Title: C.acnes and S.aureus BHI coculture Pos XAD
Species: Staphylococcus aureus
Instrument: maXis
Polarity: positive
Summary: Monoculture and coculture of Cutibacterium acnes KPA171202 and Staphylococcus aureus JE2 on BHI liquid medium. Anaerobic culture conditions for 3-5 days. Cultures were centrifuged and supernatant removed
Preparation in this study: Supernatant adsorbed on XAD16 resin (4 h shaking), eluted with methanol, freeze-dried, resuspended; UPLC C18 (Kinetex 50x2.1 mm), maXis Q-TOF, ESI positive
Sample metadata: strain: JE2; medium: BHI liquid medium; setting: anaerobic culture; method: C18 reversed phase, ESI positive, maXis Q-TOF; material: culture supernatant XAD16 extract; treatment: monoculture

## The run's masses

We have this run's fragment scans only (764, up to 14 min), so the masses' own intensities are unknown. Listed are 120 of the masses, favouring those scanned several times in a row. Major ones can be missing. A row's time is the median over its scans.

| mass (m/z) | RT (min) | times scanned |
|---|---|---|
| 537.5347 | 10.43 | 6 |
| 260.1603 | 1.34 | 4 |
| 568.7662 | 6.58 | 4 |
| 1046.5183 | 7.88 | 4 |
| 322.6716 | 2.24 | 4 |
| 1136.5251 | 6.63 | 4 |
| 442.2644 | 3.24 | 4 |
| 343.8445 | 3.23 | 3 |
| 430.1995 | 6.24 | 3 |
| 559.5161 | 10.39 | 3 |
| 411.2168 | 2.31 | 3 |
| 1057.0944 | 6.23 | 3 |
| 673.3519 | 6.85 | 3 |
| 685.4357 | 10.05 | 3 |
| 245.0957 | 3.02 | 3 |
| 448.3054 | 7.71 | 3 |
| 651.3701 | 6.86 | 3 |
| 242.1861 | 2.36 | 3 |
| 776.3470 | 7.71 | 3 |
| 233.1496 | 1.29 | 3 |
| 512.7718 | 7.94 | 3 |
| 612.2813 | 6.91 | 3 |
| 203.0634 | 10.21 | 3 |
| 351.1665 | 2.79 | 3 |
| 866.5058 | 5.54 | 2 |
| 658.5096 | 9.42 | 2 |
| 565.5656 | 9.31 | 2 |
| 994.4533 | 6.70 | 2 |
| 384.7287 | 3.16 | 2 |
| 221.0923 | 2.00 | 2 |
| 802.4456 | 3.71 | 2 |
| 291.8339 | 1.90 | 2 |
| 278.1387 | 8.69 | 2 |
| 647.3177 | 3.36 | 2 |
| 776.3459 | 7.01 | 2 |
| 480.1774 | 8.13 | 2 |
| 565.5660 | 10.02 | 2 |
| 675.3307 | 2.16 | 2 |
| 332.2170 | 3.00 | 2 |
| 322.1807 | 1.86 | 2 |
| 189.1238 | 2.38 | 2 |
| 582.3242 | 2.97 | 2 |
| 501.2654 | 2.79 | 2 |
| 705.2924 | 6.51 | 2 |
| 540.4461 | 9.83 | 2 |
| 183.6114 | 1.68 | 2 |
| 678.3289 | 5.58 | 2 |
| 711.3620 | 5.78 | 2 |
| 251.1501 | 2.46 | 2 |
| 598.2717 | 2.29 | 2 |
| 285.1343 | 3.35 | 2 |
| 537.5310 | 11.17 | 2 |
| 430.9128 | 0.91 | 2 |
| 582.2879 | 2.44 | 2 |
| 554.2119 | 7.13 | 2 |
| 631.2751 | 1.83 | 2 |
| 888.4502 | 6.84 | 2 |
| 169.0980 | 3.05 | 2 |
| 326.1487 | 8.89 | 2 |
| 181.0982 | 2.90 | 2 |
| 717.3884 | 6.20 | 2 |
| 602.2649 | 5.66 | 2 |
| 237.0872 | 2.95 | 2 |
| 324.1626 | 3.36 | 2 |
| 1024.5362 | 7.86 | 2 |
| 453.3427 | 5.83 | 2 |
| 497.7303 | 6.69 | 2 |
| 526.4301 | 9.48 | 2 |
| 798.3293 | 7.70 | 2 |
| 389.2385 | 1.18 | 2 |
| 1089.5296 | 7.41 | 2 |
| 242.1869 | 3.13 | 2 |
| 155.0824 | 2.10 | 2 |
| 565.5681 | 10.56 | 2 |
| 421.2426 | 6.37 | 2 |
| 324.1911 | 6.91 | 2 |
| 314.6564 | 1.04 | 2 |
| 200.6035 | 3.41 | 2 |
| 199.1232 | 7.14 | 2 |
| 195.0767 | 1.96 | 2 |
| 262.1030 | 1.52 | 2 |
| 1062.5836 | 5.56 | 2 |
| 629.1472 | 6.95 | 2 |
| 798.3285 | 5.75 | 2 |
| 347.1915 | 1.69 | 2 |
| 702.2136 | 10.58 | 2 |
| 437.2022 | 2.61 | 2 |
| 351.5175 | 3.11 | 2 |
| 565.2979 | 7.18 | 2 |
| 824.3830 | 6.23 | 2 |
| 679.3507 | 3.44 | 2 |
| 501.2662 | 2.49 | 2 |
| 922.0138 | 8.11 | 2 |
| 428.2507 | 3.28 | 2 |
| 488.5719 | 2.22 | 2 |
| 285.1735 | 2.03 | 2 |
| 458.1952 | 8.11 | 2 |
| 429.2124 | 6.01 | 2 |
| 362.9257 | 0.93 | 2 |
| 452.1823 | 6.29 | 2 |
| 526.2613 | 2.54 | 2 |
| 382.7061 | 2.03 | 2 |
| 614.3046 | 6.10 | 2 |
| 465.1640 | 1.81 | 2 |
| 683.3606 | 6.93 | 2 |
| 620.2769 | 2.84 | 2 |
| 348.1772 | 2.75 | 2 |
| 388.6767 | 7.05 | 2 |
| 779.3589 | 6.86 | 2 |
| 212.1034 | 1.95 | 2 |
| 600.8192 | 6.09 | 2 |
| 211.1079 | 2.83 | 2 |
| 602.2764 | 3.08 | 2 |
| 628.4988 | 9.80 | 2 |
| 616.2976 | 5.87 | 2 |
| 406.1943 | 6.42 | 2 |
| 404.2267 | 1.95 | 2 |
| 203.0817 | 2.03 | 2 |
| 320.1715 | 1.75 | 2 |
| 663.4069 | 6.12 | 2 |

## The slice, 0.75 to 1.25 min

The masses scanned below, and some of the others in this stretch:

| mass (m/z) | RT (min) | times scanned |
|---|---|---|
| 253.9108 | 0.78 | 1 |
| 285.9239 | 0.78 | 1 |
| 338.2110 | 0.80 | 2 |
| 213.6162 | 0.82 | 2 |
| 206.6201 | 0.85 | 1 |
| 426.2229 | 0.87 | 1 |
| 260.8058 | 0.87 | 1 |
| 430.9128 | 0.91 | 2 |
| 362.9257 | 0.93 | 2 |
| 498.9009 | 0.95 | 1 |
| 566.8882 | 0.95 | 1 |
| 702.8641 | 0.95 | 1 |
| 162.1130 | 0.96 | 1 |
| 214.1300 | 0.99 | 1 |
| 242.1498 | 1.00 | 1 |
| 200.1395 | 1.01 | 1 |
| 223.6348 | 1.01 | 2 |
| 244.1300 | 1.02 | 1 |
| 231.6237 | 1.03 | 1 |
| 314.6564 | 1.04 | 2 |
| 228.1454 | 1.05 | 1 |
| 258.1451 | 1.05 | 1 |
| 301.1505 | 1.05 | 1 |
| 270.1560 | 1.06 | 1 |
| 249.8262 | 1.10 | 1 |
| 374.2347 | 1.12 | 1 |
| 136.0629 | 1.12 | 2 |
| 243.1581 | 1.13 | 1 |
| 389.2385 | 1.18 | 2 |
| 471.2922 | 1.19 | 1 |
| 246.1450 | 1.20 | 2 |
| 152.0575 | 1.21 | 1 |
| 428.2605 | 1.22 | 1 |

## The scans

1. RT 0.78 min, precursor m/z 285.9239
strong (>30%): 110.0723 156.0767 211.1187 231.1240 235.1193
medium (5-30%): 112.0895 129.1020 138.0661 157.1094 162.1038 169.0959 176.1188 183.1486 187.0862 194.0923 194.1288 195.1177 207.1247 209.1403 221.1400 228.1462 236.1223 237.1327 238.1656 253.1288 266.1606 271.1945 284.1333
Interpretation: Unknown.

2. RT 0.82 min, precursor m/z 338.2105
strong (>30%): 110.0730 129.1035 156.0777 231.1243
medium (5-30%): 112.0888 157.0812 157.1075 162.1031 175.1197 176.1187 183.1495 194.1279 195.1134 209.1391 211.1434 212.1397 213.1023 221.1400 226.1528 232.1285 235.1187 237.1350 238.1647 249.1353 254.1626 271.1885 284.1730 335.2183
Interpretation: Unknown.

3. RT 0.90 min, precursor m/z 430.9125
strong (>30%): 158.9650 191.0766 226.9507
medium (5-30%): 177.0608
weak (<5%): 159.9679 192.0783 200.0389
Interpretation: Reads as salt cluster ion.

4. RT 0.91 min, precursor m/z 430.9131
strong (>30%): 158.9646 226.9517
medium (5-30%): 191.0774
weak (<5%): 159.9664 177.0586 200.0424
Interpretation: Reads as salt cluster ion.

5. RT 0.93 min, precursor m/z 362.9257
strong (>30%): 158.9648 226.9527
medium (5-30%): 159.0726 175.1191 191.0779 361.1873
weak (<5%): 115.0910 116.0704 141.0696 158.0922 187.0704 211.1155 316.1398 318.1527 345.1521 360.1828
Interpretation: Reads as salt cluster ion.

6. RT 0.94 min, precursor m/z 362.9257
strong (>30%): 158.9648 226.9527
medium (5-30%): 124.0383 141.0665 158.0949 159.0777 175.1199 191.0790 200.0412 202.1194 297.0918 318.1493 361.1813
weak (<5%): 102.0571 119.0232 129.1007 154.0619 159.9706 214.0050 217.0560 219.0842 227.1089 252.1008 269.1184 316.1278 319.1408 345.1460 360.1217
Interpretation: Reads as salt cluster ion. A better scan would help confirm this.

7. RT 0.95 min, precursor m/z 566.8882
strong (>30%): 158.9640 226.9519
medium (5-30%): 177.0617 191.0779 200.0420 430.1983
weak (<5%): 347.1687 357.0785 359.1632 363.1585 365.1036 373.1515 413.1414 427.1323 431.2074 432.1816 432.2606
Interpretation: Reads as salt cluster ion. A better scan would help confirm this.

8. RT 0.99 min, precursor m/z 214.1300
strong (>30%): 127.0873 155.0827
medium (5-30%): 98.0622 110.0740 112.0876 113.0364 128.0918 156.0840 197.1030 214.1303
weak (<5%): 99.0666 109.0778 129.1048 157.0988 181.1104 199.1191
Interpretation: Best ion formula, uncertain: C8H16N5O2+. The call may need more than this one scan.

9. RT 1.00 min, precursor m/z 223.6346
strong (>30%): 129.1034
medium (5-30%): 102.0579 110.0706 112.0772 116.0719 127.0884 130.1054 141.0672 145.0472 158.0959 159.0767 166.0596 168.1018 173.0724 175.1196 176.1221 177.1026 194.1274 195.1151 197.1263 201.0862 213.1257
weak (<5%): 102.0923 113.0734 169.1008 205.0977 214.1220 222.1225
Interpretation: No annotation.

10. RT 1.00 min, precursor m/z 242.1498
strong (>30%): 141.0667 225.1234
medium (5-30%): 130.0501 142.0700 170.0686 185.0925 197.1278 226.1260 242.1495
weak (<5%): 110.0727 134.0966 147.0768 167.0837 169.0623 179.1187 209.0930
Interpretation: Best ion formula, uncertain: C11H20N3O3+.
Annotated peaks:
- m/z 130.0501 C5H8NO3+ (loss of C6H12N2)
- m/z 170.0686 C7H10N2O3+•
- m/z 185.0925 C8H13N2O3+ (loss of C3H7N)
- m/z 197.1278 C10H17N2O2+ (loss of CH3NO)
- m/z 225.1234 C11H17N2O3+ (loss of NH3)
- m/z 242.1495 precursor
Chance of each structure for C11H19N3O3 [M+H]+:
- NCCCCC1NC(=O)C2CC(O)CN2C1=O (in silico), p=0.11
- CC(C)CC1NC(=O)C(CCC(N)=O)NC1=O, p=0.08
- other, p=0.81

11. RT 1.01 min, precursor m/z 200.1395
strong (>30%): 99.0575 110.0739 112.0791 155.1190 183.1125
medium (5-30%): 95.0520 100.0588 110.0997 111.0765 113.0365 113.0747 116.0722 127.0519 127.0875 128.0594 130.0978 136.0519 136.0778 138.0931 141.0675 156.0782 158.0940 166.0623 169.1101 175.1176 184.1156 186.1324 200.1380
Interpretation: Best ion formula, uncertain: C9H18N3O2+. The call may need more than this one scan.

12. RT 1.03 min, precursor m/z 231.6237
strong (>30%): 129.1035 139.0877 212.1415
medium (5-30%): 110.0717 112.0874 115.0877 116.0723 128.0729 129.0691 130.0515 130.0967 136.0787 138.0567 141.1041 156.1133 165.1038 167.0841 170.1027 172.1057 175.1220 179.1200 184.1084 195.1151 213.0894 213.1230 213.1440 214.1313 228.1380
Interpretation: Unknown.

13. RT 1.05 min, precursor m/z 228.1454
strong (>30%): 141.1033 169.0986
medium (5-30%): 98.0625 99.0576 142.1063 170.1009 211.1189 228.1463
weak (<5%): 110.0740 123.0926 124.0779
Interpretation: Best ion formula, uncertain: C9H18N5O2+. The call may need more than this one scan.

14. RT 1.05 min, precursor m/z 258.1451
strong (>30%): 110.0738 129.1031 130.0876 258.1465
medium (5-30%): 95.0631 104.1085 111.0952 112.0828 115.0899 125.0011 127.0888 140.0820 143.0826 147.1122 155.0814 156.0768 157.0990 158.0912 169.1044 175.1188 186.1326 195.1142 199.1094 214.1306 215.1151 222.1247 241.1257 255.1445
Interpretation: Best ion formula, uncertain: C11H20N3O4+. A better scan would help confirm this.

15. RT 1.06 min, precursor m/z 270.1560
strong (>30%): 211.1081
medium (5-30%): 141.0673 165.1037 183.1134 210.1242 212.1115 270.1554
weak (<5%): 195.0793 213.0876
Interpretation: Best ion formula, uncertain: C11H20N5O3+. A better scan would help confirm this.
Annotated peaks:
- m/z 183.1134 C9H15N2O2+ (loss of C2H5N3O)
- m/z 210.1242 C10H16N3O2+ (loss of CH4N2O)
- m/z 211.1081 C10H15N2O3+ (loss of CH5N3)
- m/z 270.1554 precursor

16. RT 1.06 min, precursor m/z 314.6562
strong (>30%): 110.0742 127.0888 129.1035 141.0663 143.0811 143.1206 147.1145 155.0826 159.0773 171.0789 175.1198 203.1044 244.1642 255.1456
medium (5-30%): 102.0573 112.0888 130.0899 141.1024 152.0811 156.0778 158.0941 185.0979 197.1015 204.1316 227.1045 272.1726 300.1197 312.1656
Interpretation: Unknown.

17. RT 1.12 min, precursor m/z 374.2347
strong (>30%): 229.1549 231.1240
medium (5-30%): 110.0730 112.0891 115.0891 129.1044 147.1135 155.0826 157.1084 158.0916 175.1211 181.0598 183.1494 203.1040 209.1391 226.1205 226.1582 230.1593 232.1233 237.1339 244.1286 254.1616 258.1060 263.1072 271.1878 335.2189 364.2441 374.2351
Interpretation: By mass alone: 158.0916 C6H12N3O2+.

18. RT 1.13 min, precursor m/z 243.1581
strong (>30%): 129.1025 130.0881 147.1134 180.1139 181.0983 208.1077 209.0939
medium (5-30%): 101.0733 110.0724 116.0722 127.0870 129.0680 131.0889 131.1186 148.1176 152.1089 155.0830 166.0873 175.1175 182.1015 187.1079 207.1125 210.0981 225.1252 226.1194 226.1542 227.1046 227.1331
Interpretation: Unknown.

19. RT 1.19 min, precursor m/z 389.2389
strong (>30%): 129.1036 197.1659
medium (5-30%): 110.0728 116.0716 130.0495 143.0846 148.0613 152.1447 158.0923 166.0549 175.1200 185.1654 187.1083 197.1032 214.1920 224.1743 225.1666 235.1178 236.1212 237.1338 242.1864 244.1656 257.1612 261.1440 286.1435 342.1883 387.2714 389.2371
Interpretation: C17H33N4O6+; most likely C17H32N4O6 as [M+H]+. No structure assigned.

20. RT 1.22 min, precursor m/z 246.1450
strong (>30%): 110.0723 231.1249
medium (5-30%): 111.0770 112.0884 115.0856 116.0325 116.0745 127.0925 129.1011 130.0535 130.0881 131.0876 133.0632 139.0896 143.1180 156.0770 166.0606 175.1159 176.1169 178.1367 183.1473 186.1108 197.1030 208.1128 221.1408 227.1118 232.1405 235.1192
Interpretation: C10H20N3O4+; most likely C10H19N3O4 as [M+H]+. No structure assigned.

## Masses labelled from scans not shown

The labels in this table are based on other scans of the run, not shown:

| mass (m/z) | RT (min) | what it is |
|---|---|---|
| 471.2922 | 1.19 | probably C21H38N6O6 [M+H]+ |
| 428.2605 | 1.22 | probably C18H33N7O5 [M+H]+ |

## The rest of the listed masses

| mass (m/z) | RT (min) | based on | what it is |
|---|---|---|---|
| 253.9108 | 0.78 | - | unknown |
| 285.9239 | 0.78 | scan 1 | unknown |
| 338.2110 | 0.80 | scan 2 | unknown |
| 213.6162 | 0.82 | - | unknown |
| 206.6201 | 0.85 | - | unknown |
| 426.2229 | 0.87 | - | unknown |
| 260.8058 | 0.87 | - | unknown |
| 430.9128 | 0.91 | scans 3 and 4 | probably a salt cluster ion |
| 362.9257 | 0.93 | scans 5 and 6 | probably a salt cluster ion |
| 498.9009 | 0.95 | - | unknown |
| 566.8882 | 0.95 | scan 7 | probably a salt cluster ion |
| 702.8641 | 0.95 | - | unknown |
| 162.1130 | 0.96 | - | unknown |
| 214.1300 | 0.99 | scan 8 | tentatively C8H16N5O2+ |
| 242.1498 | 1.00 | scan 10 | tentatively C11H20N3O3+ |
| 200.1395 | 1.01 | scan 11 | tentatively C9H18N3O2+ |
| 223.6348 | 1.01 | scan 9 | unknown |
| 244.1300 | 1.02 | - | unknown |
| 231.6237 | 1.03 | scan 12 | unknown |
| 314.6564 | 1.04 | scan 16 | unknown |
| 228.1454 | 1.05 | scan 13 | tentatively C9H18N5O2+ |
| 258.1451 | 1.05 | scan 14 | tentatively C11H20N3O4+ |
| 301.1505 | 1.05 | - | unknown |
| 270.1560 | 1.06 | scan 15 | tentatively C11H20N5O3+ |
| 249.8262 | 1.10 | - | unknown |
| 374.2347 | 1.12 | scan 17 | unknown |
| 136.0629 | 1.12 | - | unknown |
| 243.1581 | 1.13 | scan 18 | unknown |
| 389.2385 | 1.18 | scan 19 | probably C17H32N4O6 [M+H]+ |
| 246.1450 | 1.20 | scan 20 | probably C10H19N3O4 [M+H]+ |
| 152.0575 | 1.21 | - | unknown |